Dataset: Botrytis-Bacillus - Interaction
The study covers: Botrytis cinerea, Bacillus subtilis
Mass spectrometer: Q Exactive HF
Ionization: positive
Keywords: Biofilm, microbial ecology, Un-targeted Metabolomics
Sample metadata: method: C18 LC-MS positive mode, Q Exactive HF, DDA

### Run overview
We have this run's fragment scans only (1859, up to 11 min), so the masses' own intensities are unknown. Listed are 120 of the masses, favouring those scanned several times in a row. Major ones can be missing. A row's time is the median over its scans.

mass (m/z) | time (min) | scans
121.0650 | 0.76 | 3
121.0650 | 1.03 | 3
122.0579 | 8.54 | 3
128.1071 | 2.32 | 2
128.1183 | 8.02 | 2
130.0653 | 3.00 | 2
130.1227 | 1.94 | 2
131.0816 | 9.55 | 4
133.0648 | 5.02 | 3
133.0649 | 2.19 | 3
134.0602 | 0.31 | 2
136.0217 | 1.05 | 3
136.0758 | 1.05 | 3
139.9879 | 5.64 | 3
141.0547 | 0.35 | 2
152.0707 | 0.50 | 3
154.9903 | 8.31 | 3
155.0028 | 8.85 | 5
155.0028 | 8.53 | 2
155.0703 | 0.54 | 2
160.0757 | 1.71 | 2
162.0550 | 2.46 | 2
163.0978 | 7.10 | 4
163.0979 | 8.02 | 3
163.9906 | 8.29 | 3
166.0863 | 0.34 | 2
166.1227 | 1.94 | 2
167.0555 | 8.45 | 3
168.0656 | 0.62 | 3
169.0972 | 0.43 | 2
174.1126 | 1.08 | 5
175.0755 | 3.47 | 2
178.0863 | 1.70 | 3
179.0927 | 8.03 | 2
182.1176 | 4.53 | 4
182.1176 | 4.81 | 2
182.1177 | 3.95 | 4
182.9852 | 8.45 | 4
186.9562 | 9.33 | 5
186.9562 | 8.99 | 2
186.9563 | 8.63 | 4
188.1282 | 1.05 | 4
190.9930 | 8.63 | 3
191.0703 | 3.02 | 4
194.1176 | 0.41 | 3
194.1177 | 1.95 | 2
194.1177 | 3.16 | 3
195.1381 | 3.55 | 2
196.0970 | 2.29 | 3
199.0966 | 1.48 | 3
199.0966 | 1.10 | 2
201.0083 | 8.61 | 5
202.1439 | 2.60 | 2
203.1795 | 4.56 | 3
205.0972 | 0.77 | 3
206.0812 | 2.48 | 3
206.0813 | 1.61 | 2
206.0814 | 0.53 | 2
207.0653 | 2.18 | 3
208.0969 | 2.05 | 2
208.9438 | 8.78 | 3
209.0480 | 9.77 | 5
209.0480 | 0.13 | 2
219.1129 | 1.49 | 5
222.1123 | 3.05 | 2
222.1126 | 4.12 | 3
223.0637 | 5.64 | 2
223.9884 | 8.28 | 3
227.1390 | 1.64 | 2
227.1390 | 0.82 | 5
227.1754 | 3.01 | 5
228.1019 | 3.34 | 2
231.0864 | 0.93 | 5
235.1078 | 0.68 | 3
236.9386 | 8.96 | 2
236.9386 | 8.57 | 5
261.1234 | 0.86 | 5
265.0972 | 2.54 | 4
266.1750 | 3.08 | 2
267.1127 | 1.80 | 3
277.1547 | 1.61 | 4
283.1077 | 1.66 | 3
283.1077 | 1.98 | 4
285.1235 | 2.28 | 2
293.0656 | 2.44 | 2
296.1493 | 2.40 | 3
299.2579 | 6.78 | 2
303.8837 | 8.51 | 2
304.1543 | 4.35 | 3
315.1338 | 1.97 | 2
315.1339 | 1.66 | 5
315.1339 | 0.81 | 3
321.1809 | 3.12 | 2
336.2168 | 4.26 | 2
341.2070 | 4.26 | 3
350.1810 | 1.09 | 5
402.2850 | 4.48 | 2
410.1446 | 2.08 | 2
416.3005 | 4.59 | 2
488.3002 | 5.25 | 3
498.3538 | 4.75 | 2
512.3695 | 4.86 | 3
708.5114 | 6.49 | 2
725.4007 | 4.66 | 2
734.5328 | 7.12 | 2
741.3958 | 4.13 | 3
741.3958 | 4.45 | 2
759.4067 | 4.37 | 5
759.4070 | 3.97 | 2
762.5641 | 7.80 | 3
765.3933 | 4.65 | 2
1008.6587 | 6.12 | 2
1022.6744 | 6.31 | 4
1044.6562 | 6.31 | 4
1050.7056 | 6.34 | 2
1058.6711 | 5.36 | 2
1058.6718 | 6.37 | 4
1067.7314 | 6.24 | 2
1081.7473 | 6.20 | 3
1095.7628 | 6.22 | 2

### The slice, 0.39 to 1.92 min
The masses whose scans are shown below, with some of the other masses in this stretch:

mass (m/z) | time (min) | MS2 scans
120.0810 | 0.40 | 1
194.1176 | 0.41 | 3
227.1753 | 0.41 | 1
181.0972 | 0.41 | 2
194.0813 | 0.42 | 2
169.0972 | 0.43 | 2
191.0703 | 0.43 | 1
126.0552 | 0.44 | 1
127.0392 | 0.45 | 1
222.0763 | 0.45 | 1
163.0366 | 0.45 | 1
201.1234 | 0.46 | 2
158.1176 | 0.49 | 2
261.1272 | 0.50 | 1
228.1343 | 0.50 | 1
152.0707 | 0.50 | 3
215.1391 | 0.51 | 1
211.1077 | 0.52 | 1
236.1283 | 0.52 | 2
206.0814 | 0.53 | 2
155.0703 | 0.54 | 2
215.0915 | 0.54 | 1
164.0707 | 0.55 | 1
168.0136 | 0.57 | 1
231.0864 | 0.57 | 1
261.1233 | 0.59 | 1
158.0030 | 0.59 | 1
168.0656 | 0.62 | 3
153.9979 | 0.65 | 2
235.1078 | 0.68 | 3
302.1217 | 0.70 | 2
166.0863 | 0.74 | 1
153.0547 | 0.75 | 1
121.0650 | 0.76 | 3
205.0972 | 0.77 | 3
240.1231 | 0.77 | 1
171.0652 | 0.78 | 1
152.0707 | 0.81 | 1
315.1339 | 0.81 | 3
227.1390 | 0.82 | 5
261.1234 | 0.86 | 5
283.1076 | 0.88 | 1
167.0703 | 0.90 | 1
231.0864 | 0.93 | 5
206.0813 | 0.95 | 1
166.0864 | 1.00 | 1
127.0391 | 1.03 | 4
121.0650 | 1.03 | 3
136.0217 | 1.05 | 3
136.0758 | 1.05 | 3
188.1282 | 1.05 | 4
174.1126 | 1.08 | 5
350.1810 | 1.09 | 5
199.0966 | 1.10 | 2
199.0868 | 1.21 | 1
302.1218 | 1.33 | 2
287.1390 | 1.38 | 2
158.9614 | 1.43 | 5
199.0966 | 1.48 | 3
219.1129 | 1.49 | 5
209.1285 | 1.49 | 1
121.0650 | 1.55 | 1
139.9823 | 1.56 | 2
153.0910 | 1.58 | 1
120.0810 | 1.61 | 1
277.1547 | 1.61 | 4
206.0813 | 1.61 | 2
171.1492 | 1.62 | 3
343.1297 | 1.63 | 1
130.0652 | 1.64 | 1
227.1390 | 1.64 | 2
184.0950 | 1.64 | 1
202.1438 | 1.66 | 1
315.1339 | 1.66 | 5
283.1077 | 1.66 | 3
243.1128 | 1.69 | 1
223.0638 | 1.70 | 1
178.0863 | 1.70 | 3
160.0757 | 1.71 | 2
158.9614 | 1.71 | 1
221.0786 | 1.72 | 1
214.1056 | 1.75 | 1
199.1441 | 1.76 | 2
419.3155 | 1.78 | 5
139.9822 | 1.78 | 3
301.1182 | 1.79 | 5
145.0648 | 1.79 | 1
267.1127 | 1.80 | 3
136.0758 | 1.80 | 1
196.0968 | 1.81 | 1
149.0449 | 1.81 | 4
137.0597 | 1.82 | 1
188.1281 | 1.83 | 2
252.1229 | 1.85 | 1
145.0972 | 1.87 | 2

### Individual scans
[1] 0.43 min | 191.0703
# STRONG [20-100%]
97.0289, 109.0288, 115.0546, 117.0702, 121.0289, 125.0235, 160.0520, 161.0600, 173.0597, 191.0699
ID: Ion formula C11H11O3+; adduct and structure open.
Annotated peaks:
- 97.0289: C5H5O2+ loss of C6H6O
- 109.0288: C6H5O2+ loss of C5H6O
- 115.0546: C9H7+ loss of C2H4O3
- 117.0702: C9H9+ loss of C2H2O3
- 121.0289: C7H5O2+ loss of C4H6O
- 125.0235: C6H5O3+ loss of C5H6
- 160.0520: C10H8O2+•
- 161.0600: C10H9O2+ loss of CH2O
- 173.0597: C11H9O2+ loss of H2O
- 191.0699: C11H11O3+ (precursor)

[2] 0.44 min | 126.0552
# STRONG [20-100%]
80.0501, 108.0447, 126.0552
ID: Likely formula C6H7NO2 ([M+H]+, ion C6H8NO2+).
Annotated peaks:
- 80.0501: C5H6N+ loss of CH2O2
- 108.0447: C6H6NO+ loss of H2O
- 126.0552: C6H8NO2+ (precursor)

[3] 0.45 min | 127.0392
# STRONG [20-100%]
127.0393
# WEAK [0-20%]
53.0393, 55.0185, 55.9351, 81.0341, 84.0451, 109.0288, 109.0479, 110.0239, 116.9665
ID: Ion formula C6H7O3+; adduct and structure open.
Annotated peaks:
- 53.0393: C4H5+ loss of C2H2O3
- 55.0185: C3H3O+ loss of C3H4O2
- 81.0341: C5H5O+ loss of CH2O2
- 109.0288: C6H5O2+ loss of H2O
- 127.0393: C6H7O3+ (precursor)

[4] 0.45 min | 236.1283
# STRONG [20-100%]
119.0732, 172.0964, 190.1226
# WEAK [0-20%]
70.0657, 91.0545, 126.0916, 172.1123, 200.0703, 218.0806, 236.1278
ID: Likely formula C13H17NO3 ([M+H]+, ion C13H18NO3+). Class: Carboxylic acids and derivatives.
Annotated peaks:
- 70.0657: C4H8N+
- 91.0545: C7H7+
- 119.0732: C8H9N+•
- 126.0916: C7H12NO+
- 172.0964: C8H14NO3+ loss of C5H4
- 172.1123: C12H14N+ loss of CH2O2 + H2O
- 190.1226: C12H16NO+ loss of CH2O2
- 236.1278: C13H18NO3+ (precursor)
Candidates for C13H17NO3 [M+H]+, with the chance of each:
- 15% CC(=O)C(C)NC(Cc1ccccc1)C(=O)O (in silico)
- 85% not listed

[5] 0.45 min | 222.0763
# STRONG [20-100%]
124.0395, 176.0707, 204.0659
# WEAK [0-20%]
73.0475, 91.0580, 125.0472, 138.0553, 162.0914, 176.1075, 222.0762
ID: Likely formula C11H11NO4 ([M+H]+, ion C11H12NO4+).
Annotated peaks:
- 124.0395: C6H6NO2+ loss of C5H6O2
- 125.0472: C6H7NO2+•
- 138.0553: C7H8NO2+ loss of C4H4O2
- 176.0707: C10H10NO2+ loss of CH2O2
- 204.0659: C11H10NO3+ loss of H2O
- 222.0762: C11H12NO4+ (precursor)

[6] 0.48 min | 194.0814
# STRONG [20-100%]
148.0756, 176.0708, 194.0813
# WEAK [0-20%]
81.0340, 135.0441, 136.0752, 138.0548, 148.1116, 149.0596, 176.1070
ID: Ion formula C10H12NO3+; adduct and structure open.
Annotated peaks:
- 81.0340: C5H5O+
- 135.0441: C8H7O2+ loss of C2H5NO
- 136.0752: C8H10NO+ loss of C2H2O2
- 138.0548: C7H8NO2+ loss of C3H4O
- 148.0756: C9H10NO+ loss of CH2O2
- 149.0596: C9H9O2+ loss of CH3NO
- 176.0708: C10H10NO2+ loss of H2O
- 194.0813: C10H12NO3+ (precursor)

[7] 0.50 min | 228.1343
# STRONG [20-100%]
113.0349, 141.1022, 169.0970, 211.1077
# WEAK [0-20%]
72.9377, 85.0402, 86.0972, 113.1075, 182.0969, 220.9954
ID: Likely formula C10H17N3O3 ([M+H]+, ion C10H18N3O3+). Class: Carboxylic acids and derivatives.
Annotated peaks:
- 85.0402: C3H5N2O+
- 86.0972: C5H12N+
- 113.0349: C4H5N2O2+
- 113.1075: C6H13N2+
- 141.1022: C7H13N2O+ loss of C3H5NO2
- 169.0970: C8H13N2O2+ loss of C2H5NO
- 211.1077: C10H15N2O3+ loss of NH3
Candidates for C10H17N3O3 [M+H]+, with the chance of each:
- 39% Cordycedipeptide A, CCC(C)C1NC(=O)C(CC(N)=O)NC1=O
- 20% CC(C)CC1NC(=O)C(CC(N)=O)NC1=O
- 41% not listed

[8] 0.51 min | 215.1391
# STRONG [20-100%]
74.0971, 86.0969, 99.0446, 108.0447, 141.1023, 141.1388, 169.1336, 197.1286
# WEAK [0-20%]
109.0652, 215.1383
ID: Likely formula C10H18N2O3 ([M+H]+, ion C10H19N2O3+).
Annotated peaks:
- 74.0971: C4H12N+
- 86.0969: C5H12N+
- 99.0446: C5H7O2+
- 108.0447: C6H6NO+
- 109.0652: C7H9O+
- 141.1023: C7H13N2O+ loss of C3H6O2
- 141.1388: C8H17N2+ loss of C2H2O3
- 169.1336: C9H17N2O+ loss of CH2O2
- 197.1286: C10H17N2O2+ loss of H2O
- 215.1383: C10H19N2O3+ (precursor)
Candidates for C10H18N2O3 [M+H]+, with the chance of each:
- 20% CC(C)CC1NC(=O)C(C(C)O)NC1=O
- 8% 3-butan-2-yl-6-(1-hydroxyethyl)piperazine-2,5-dione, CCC(C)C1NC(=O)C(C(C)O)NC1=O (in silico)
- 72% not listed

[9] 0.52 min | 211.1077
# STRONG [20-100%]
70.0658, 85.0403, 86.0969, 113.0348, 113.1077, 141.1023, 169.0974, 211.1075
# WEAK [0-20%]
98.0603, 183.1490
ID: Appears at about the same time as scan 7, and the two masses fit one molecule, C10H17N3O3, as [M+H]+ there and [M+H-NH3]+ here. That would make the ion C10H15N2O3+.
Annotated peaks:
- 70.0658: C4H8N+
- 85.0403: C3H5N2O+
- 86.0969: C5H12N+
- 98.0603: C5H8NO+
- 113.0348: C4H5N2O2+ loss of C6H10O
- 113.1077: C6H13N2+ loss of C4H2O3
- 141.1023: C7H13N2O+ loss of C3H2O2
- 169.0974: C8H13N2O2+ loss of C2H2O
- 211.1075: C10H15N2O3+ (precursor)

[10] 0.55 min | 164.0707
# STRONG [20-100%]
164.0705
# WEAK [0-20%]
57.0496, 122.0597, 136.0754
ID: Likely formula C9H9NO2 ([M+H]+, ion C9H10NO2+).
Annotated peaks:
- 122.0597: C7H8NO+ loss of C2H2O
- 136.0754: C8H10NO+ loss of CO
- 164.0705: C9H10NO2+ (precursor)
Candidates for C9H9NO2 [M+H]+, with the chance of each:
- 27% 7-amino-3,4-dihydrochromen-2-one, Nc1ccc2c(c1)OC(=O)CC2
- 16% 4-Acetamidobenzaldehyde, CC(=O)Nc1ccc(C=O)cc1
- 4% 1-(2,3-dihydrofuro[2,3-b]pyridin-6-yl)ethanone, CC(=O)c1ccc2c(n1)OCC2
- 3% 5-hydroxy-3,4-dihydro-2(1h)-quinolinone, O=C1CCc2c(O)cccc2N1
- 50% not listed

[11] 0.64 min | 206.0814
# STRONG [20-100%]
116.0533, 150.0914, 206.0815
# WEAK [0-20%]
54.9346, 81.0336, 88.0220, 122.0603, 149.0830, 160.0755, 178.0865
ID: Ion formula C11H12NO3+; adduct and structure open.
Annotated peaks:
- 81.0336: C5H5O+
- 122.0603: C7H8NO+ loss of C4H4O2
- 149.0830: C9H11NO+•
- 150.0914: C9H12NO+ loss of C2O2
- 160.0755: C10H10NO+ loss of CH2O2
- 178.0865: C10H12NO2+ loss of CO
- 206.0815: C11H12NO3+ (precursor)
Candidates for C11H11NO3 [M+H]+, with the chance of each:
- 16% C#CCCC(=O)Nc1c(O)cccc1O (in silico)
- 84% not listed

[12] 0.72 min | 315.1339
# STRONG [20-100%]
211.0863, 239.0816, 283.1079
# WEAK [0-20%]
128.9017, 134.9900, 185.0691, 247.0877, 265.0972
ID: Likely formula C17H18N2O4 ([M+H]+, ion C17H19N2O4+).
Annotated peaks:
- 211.0863: C13H11N2O+
- 239.0816: C14H11N2O2+ loss of C3H8O2
- 247.0877: C16H11N2O+
- 265.0972: C16H13N2O2+
- 283.1079: C16H15N2O3+ loss of CH4O
Candidates for C17H18N2O4 [M+H]+, with the chance of each:
- 18% COC(CC(=O)c1nccc2c1[nH]c1ccccc12)C(O)CO (in silico)
- 82% not listed

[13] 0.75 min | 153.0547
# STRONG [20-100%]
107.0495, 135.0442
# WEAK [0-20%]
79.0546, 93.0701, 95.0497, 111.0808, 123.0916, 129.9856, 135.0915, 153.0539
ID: Likely formula C8H8O3 ([M+H]+, ion C8H9O3+).
Annotated peaks:
- 95.0497: C6H7O+ loss of C2H2O2
- 107.0495: C7H7O+ loss of CH2O2
- 135.0442: C8H7O2+ loss of H2O
- 153.0539: C8H9O3+ (precursor)
Candidates for C8H8O3 [M+H]+, with the chance of each:
- 5% 4-hydroxyphenylacetic acid, O=C(O)Cc1ccc(O)cc1
- 5% 2-Hydroxyphenylacetic acid, O=C(O)Cc1ccccc1O
- 4% Phenoxyacetic acid, O=C(O)COc1ccccc1
- 3% 2,4'-dihydroxyacetophenone, O=C(CO)c1ccc(O)cc1
- 83% not listed

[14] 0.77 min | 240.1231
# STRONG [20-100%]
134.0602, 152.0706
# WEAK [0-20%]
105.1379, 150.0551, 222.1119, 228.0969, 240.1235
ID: Likely formula C12H17NO4 ([M+H]+, ion C12H18NO4+). Class: Pyridines and derivatives.
Annotated peaks:
- 134.0602: C8H8NO+
- 150.0551: C8H8NO2+ loss of C4H10O2
- 152.0706: C8H10NO2+ loss of C4H8O2
- 240.1235: C12H18NO4+ (precursor)
Candidates for C12H17NO4 [M+H]+, with the chance of each:
- 14% CCCC(=O)OCc1cnc(C)c(O)c1CO (in silico)
- 3% CCCC(=O)OCc1c(CO)cnc(C)c1O (in silico)
- 83% not listed

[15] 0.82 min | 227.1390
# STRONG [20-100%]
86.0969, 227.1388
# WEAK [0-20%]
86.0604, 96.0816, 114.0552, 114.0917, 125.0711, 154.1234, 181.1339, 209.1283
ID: Likely formula C11H18N2O3 ([M+H]+, ion C11H19N2O3+).
Annotated peaks:
- 86.0604: C4H8NO+
- 86.0969: C5H12N+
- 114.0552: C5H8NO2+
- 114.0917: C6H12NO+
- 154.1234: C9H16NO+ loss of C2H3NO2
- 181.1339: C10H17N2O+ loss of CH2O2
- 209.1283: C11H17N2O2+ loss of H2O
- 227.1388: C11H19N2O3+ (precursor)
Candidates for C11H18N2O3 [M+H]+, with the chance of each:
- 15% cyclo(L-Leu-L-4-Hyp), CC(C)CC1NC(=O)C2CC(O)CN2C1=O
- 11% CC(C)CC1NC(=O)C2C(O)CCN2C1=O
- 6% CCC(C)C1NC(=O)C2CC(O)CN2C1=O
- 4% CCC(C)C1NC(=O)C2C(O)CCN2C1=O
- 3% CC(C)CC1N=C(O)C2CCC(O)N2C1=O
- 61% not listed

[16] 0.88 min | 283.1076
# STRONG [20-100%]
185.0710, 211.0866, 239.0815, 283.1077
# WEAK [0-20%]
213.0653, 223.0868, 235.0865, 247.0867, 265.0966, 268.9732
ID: Ion formula C16H15N2O3+; adduct and structure open.
Annotated peaks:
- 185.0710: C11H9N2O+ loss of C5H6O2
- 211.0866: C13H11N2O+ loss of C3H4O2
- 223.0868: C14H11N2O+ loss of C2H4O2
- 235.0865: C15H11N2O+ loss of CH4O2
- 239.0815: C14H11N2O2+ loss of C2H4O
- 247.0867: C16H11N2O+ loss of 2 H2O
- 283.1077: C16H15N2O3+ (precursor)

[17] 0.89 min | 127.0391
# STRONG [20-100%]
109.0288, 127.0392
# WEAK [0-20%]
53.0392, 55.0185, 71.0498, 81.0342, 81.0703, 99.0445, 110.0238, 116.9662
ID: Ion formula C6H7O3+; adduct and structure open.
Annotated peaks:
- 53.0392: C4H5+ loss of C2H2O3
- 55.0185: C3H3O+ loss of C3H4O2
- 71.0498: C4H7O+ loss of C2O2
- 81.0342: C5H5O+ loss of CH2O2
- 99.0445: C5H7O2+ loss of CO
- 109.0288: C6H5O2+ loss of H2O
- 127.0392: C6H7O3+ (precursor)

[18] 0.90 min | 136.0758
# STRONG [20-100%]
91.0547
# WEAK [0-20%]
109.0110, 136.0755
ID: Ion formula C8H10NO+; adduct and structure open. May be an in-source fragment.
Annotated peaks:
- 91.0547: C7H7+ loss of CH3NO
- 136.0755: C8H10NO+ (precursor)

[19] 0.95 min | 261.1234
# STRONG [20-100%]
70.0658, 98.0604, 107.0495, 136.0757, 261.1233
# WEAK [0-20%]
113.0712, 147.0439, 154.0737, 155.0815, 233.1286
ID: [M+H]+, C14H16N2O3, O=C1C(Cc2ccc(O)cc2)N=C(O)C2CCCN12, cyclo(tyrosyl-prolyl) [level 2].
Annotated peaks:
- 70.0658: C4H8N+ pyrrolinium (proline/pyrrolidine immonium)
- 98.0604: C5H8NO+
- 107.0495: C7H7O+ hydroxybenzyl
- 113.0712: C5H9N2O+
- 136.0757: C8H10NO+ tyrosine immonium
- 147.0439: C9H7O2+
- 154.0737: C7H10N2O2+•
- 155.0815: C7H11N2O2+
- 233.1286: C13H17N2O2+ loss of CO
- 261.1233: C14H17N2O3+ (precursor)

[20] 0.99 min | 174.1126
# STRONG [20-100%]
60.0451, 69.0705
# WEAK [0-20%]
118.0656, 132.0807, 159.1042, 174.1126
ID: Likely formula C8H15NO3 ([M+H]+, ion C8H16NO3+).
Annotated peaks:
- 60.0451: C2H6NO+
- 69.0705: C5H9+
- 174.1126: C8H16NO3+ (precursor)

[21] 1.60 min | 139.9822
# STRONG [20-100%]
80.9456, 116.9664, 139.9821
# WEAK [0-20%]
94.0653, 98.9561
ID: Reads as inorganic or metal-containing ion.

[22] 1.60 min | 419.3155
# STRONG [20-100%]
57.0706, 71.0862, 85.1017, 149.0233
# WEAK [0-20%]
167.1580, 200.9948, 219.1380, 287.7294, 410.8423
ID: Likely formula C26H42O4 ([M+H]+, ion C26H43O4+).
Annotated peaks:
- 57.0706: C4H9+
- 71.0862: C5H11+
- 85.1017: C6H13+
- 149.0233: C8H5O3+
- 219.1380: C14H19O2+

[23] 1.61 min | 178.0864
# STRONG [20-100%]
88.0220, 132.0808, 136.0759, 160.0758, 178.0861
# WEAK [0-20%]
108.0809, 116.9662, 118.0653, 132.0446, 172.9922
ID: Likely formula C10H11NO2 ([M+H]+, ion C10H12NO2+).
Annotated peaks:
- 108.0809: C7H10N+ loss of C3H2O2
- 118.0653: C8H8N+ loss of C2H4O2
- 132.0446: C8H6NO+ loss of C2H6O
- 132.0808: C9H10N+ loss of CH2O2
- 136.0759: C8H10NO+ loss of C2H2O
- 160.0758: C10H10NO+ loss of H2O
- 178.0861: C10H12NO2+ (precursor)
Candidates for C10H11NO2 [M+H]+, with the chance of each:
- 5% 3-(2-hydroxyethyl)-1,3-dihydroindol-2-one, O=C1Nc2ccccc2C1CCO
- 5% 3-hydroxy-1,3,4,5-tetrahydro-1-benzazepin-2-one, O=C1Nc2ccccc2CCC1O
- 4% 3a-Hydroxyfuroindoline, OC12CCOC1Nc1ccccc12
- 3% CC1c2ccccc2NC(=O)C1O (in silico)
- 83% not listed

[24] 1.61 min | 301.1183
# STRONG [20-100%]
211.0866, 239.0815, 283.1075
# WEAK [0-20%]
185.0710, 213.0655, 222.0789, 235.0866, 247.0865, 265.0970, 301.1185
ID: Tentatively 3,4,5-trihydroxy-1-(9H-pyrido[3,4-b]indol-1-yl)pentan-1-one, O=C(CC(O)C(O)CO)c1nccc2c1[nH]c1ccccc12 (C16H16N2O4, [M+H]+). Class: Harmala alkaloids.
Annotated peaks:
- 185.0710: C11H9N2O+
- 211.0866: C13H11N2O+ loss of C3H6O3
- 213.0655: C12H9N2O2+ loss of C4H8O2
- 235.0866: C15H11N2O+
- 239.0815: C14H11N2O2+ loss of C2H6O2
- 247.0865: C16H11N2O+ loss of 3 H2O
- 265.0970: C16H13N2O2+ loss of 2 H2O
- 283.1075: C16H15N2O3+ loss of H2O
- 301.1185: C16H17N2O4+ (precursor)
Candidates for C16H16N2O4 [M+H]+, with the chance of each:
- 64% 3,4,5-trihydroxy-1-(9H-pyrido[3,4-b]indol-1-yl)pentan-1-one, O=C(CC(O)C(O)CO)c1nccc2c1[nH]c1ccccc12
- 3% 3,4,5-trihydroxy-2-(9H-pyrido[3,4-b]indol-1-yl)pentanal, O=CC(c1nccc2c1[nH]c1ccccc12)C(O)C(O)CO
- 33% not listed

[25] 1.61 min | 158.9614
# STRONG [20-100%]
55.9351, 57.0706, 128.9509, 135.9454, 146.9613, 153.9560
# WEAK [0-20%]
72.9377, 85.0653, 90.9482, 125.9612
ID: Reads as salt cluster ion.

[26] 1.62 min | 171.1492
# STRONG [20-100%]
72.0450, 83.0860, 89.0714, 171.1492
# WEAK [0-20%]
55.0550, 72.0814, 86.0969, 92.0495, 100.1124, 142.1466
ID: Likely formula C9H18N2O ([M+H]+, ion C9H19N2O+).
Annotated peaks:
- 55.0550: C4H7+
- 72.0450: C3H6NO+ loss of C6H13N
- 83.0860: C6H11+ loss of C3H8N2O
- 89.0714: C3H9N2O+ loss of C6H10
- 100.1124: C6H14N+ loss of C3H5NO
- 171.1492: C9H19N2O+ (precursor)
Candidates for C9H18N2O [M+H]+, with the chance of each:
- 28% 3-Cyclohexyl-1,1-dimethylurea, CN(C)C(=O)NC1CCCCC1
- 72% not listed

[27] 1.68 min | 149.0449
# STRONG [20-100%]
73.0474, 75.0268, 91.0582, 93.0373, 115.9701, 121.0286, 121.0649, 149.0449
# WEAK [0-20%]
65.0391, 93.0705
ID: Unassigned.

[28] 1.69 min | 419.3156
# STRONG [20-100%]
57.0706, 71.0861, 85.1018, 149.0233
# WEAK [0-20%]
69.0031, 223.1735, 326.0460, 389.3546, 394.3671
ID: Likely formula C26H42O4 ([M+H]+, ion C26H43O4+).
Annotated peaks:
- 57.0706: C4H9+
- 71.0861: C5H11+
- 85.1018: C6H13+
- 149.0233: C8H5O3+

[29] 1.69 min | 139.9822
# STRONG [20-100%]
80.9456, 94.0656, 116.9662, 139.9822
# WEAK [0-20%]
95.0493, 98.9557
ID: Reads as inorganic or metal-containing ion.

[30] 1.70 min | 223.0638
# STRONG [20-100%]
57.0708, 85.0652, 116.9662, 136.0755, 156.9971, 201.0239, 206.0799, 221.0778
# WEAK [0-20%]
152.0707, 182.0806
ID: Low-mass fragments fit 136.0755 C8H10NO+, 85.0652 C5H9O+.

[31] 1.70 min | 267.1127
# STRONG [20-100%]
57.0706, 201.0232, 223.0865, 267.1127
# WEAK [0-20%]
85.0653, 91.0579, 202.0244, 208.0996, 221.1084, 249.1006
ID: Best ion formula, uncertain: C16H15N2O2+.
Annotated peaks:
- 57.0706: C4H9+
- 85.0653: C5H9O+
- 208.0996: C14H12N2+•
- 221.1084: C15H13N2+ loss of CH2O2
- 223.0865: C14H11N2O+ loss of C2H4O
- 267.1127: C16H15N2O2+ (precursor)
Candidates for C16H14N2O2 [M+H]+, with the chance of each:
- 10% CC(=O)CCC(=O)c1nccc2c1[nH]c1ccccc12 (in silico)
- 4% O=CCCCC(=O)c1nccc2c1[nH]c1ccccc12 (in silico)
- 86% not listed

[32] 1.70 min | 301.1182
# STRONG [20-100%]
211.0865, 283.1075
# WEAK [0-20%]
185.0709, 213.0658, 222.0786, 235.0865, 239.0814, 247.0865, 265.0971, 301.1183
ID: Tentatively 3,4,5-trihydroxy-1-(9H-pyrido[3,4-b]indol-1-yl)pentan-1-one, O=C(CC(O)C(O)CO)c1nccc2c1[nH]c1ccccc12 (C16H16N2O4, [M+H]+). Class: Harmala alkaloids.
Annotated peaks:
- 185.0709: C11H9N2O+
- 211.0865: C13H11N2O+ loss of C3H6O3
- 213.0658: C12H9N2O2+ loss of C4H8O2
- 235.0865: C15H11N2O+
- 239.0814: C14H11N2O2+ loss of C2H6O2
- 247.0865: C16H11N2O+ loss of 3 H2O
- 265.0971: C16H13N2O2+ loss of 2 H2O
- 283.1075: C16H15N2O3+ loss of H2O
- 301.1183: C16H17N2O4+ (precursor)
Candidates for C16H16N2O4 [M+H]+, with the chance of each:
- 64% 3,4,5-trihydroxy-1-(9H-pyrido[3,4-b]indol-1-yl)pentan-1-one, O=C(CC(O)C(O)CO)c1nccc2c1[nH]c1ccccc12
- 3% 3,4,5-trihydroxy-2-(9H-pyrido[3,4-b]indol-1-yl)pentanal, O=CC(c1nccc2c1[nH]c1ccccc12)C(O)C(O)CO
- 33% not listed

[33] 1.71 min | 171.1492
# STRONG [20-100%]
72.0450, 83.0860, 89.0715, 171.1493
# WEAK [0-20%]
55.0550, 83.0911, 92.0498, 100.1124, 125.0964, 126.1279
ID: Likely formula C9H18N2O ([M+H]+, ion C9H19N2O+).
Annotated peaks:
- 55.0550: C4H7+
- 72.0450: C3H6NO+ loss of C6H13N
- 83.0860: C6H11+ loss of C3H8N2O
- 89.0715: C3H9N2O+ loss of C6H10
- 100.1124: C6H14N+ loss of C3H5NO
- 171.1493: C9H19N2O+ (precursor)
Candidates for C9H18N2O [M+H]+, with the chance of each:
- 14% 3-Cyclohexyl-1,1-dimethylurea, CN(C)C(=O)NC1CCCCC1
- 86% not listed

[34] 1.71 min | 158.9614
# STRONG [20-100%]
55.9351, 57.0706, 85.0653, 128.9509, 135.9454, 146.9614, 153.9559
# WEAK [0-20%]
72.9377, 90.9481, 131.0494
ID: Reads as salt cluster ion.

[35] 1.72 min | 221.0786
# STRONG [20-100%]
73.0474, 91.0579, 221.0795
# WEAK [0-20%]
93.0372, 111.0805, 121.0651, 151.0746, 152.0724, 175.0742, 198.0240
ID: Best ion formula, uncertain: C10H14NaO4+. Another ion of the same compound would help confirm this. Some main peaks are unassigned, so the spectrum may be mixed.

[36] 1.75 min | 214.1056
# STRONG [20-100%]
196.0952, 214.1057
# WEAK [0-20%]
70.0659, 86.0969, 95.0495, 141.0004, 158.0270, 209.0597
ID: Best ion formula, uncertain: C8H17NNaO4+. This scan alone may not settle the call.
Annotated peaks:
- 70.0659: C4H8N+
- 95.0495: C6H7O+
- 196.0952: C8H15NNaO3+ loss of H2O
- 214.1057: C8H17NNaO4+ (precursor)

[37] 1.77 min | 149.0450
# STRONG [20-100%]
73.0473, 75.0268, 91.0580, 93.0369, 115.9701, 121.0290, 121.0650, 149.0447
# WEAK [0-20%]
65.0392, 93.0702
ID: Not annotated.

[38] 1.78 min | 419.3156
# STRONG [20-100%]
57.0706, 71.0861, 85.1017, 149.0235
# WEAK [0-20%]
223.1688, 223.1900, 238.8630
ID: Likely formula C26H42O4 ([M+H]+, ion C26H43O4+). Class: Benzene and substituted derivatives.
Annotated peaks:
- 57.0706: C4H9+
- 71.0861: C5H11+
- 85.1017: C6H13+
- 149.0235: C8H5O3+
- 223.1688: C14H23O2+

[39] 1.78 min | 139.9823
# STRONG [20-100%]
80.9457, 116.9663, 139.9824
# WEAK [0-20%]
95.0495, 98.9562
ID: Reads as inorganic or metal-containing ion.

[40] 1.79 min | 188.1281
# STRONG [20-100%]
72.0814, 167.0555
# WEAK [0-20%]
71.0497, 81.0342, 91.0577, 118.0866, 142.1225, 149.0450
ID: Likely formula C9H17NO3 ([M+H]+, ion C9H18NO3+). Some main peaks are unassigned, so the spectrum may be mixed.

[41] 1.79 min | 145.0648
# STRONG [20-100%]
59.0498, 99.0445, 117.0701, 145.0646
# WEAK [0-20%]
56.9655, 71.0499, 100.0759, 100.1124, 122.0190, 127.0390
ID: Ion formula C10H9O+; adduct and structure open.

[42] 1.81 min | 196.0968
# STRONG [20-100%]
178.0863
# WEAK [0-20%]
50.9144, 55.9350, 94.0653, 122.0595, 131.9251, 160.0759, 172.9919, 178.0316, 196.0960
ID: Likely formula C10H13NO3 ([M+H]+, ion C10H14NO3+).
Annotated peaks:
- 160.0759: C10H10NO+ loss of 2 H2O
- 178.0863: C10H12NO2+ loss of H2O
- 196.0960: C10H14NO3+ (precursor)
Candidates for C10H13NO3 [M+H]+, with the chance of each:
- 10% CCCNc1c(O)cccc1C(=O)O
- 4% 2-(4-hydroxyanilino)butanoic acid, CCC(Nc1ccc(O)cc1)C(=O)O
- 86% not listed

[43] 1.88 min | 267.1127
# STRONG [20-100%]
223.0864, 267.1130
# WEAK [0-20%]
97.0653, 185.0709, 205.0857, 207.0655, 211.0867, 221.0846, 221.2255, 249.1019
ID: Likely formula C16H14N2O2 ([M+H]+, ion C16H15N2O2+).
Annotated peaks:
- 97.0653: C6H9O+
- 185.0709: C11H9N2O+ loss of C5H6O
- 211.0867: C13H11N2O+ loss of C3H4O
- 221.0846: C15H11NO+•
- 223.0864: C14H11N2O+ loss of C2H4O
- 249.1019: C16H13N2O+ loss of H2O
- 267.1130: C16H15N2O2+ (precursor)
Candidates for C16H14N2O2 [M+H]+, with the chance of each:
- 7% CC(=O)CCC(=O)c1nccc2c1[nH]c1ccccc12 (in silico)
- 7% O=CCCCC(=O)c1nccc2c1[nH]c1ccccc12 (in silico)
- 86% not listed

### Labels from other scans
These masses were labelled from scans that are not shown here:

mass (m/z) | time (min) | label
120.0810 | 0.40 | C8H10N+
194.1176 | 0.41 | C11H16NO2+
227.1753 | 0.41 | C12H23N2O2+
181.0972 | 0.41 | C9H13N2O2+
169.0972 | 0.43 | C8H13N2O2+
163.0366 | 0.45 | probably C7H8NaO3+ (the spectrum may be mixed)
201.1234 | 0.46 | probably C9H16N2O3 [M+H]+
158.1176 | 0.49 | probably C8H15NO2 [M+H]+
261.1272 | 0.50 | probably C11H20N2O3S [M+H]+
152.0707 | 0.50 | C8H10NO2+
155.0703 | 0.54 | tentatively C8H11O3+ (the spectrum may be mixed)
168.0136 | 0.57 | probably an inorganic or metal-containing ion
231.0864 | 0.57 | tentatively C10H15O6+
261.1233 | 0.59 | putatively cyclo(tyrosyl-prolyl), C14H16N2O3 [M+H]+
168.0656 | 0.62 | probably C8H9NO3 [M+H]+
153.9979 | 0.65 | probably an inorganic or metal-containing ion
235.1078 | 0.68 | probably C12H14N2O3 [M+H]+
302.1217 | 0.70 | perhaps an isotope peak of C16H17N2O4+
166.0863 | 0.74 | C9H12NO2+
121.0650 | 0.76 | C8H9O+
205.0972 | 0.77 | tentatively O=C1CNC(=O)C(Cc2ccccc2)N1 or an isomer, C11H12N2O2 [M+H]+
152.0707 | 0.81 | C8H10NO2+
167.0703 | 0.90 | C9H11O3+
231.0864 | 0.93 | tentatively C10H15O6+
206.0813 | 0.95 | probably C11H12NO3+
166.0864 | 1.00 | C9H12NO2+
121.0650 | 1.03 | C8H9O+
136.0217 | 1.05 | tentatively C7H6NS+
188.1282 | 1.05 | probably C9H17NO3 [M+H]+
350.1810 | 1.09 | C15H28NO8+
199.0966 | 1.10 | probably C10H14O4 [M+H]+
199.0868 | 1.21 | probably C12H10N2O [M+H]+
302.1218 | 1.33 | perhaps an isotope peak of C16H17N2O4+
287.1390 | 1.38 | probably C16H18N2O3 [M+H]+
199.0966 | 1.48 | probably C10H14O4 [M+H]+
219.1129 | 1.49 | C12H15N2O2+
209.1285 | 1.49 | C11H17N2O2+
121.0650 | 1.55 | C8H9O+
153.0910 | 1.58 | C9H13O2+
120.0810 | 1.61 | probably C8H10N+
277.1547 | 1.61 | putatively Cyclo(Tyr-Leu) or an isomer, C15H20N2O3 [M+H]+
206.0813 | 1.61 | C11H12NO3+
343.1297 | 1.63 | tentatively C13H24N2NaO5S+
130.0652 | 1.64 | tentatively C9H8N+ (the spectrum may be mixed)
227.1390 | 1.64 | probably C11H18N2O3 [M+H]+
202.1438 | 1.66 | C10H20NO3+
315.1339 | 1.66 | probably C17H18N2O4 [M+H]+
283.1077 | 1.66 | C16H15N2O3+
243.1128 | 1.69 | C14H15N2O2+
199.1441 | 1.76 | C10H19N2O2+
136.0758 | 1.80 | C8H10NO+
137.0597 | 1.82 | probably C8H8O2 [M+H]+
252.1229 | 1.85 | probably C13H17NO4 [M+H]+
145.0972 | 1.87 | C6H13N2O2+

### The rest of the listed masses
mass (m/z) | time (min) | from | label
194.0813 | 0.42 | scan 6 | C10H12NO3+
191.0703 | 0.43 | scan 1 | C11H11O3+
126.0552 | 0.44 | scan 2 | probably C6H7NO2 [M+H]+
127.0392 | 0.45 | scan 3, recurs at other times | C6H7O3+ (perhaps background, or a peak's tail)
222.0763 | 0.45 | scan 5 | probably C11H11NO4 [M+H]+
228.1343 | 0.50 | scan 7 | probably C10H17N3O3 [M+H]+
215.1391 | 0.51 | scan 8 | probably C10H18N2O3 [M+H]+
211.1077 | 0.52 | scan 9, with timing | probably [M+H-NH3]+ of the molecule that gives 228.1343 (C10H17N3O3)
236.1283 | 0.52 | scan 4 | probably C13H17NO3 [M+H]+
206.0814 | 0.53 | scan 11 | C11H12NO3+
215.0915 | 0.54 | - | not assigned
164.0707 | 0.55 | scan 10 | probably C9H9NO2 [M+H]+
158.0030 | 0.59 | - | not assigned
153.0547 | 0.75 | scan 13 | probably C8H8O3 [M+H]+
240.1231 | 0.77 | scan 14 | probably C12H17NO4 [M+H]+
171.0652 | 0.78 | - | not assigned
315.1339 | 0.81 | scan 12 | probably C17H18N2O4 [M+H]+
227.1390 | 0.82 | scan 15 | probably C11H18N2O3 [M+H]+
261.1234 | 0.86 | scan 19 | putatively cyclo(tyrosyl-prolyl), C14H16N2O3 [M+H]+
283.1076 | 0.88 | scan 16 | C16H15N2O3+
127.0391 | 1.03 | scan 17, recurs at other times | C6H7O3+ (perhaps background, or a peak's tail)
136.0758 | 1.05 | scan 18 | C8H10NO+
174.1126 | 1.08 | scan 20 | probably C8H15NO3 [M+H]+
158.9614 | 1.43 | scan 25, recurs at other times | probably a salt cluster ion (perhaps background, or a peak's tail)
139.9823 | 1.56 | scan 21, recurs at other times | probably an inorganic or metal-containing ion (perhaps background, or a peak's tail)
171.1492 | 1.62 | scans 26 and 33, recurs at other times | probably C9H18N2O [M+H]+ (perhaps background, or a peak's tail)
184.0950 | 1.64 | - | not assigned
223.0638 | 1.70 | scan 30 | not assigned
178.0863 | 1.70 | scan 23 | probably C10H11NO2 [M+H]+
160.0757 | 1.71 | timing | probably [M+H-H2O]+ of the molecule that gives 178.0863 (C10H11NO2)
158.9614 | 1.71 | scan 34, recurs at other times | probably a salt cluster ion (perhaps background, or a peak's tail)
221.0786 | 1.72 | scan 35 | tentatively C10H14NaO4+ (the spectrum may be mixed)
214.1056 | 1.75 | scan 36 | tentatively C8H17NNaO4+
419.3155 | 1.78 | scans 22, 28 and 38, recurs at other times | probably C26H42O4 [M+H]+ (perhaps background, or a peak's tail)
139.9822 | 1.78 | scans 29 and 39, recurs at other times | probably an inorganic or metal-containing ion (perhaps background, or a peak's tail)
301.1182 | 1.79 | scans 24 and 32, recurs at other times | tentatively 3,4,5-trihydroxy-1-(9H-pyrido[3,4-b]indol-1-yl)pentan-1-one, C16H16N2O4 [M+H]+ (perhaps background, or a peak's tail)
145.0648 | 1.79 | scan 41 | probably C10H9O+
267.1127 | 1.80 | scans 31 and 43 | probably C16H14N2O2 [M+H]+
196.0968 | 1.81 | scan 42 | probably C10H13NO3 [M+H]+
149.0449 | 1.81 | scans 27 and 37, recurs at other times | not assigned (perhaps background, or a peak's tail)
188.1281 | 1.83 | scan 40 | probably C9H17NO3 [M+H]+ (the spectrum may be mixed)

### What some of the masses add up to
- At 0.50 min, 2 masses probably come from one molecule, C10H17N3O3: 228.1343 [M+H]+ and 211.1077 [M+H-NH3]+.
- At 1.70 min, 2 masses probably come from one molecule, C10H11NO2: 178.0863 [M+H]+ and 160.0757 [M+H-H2O]+.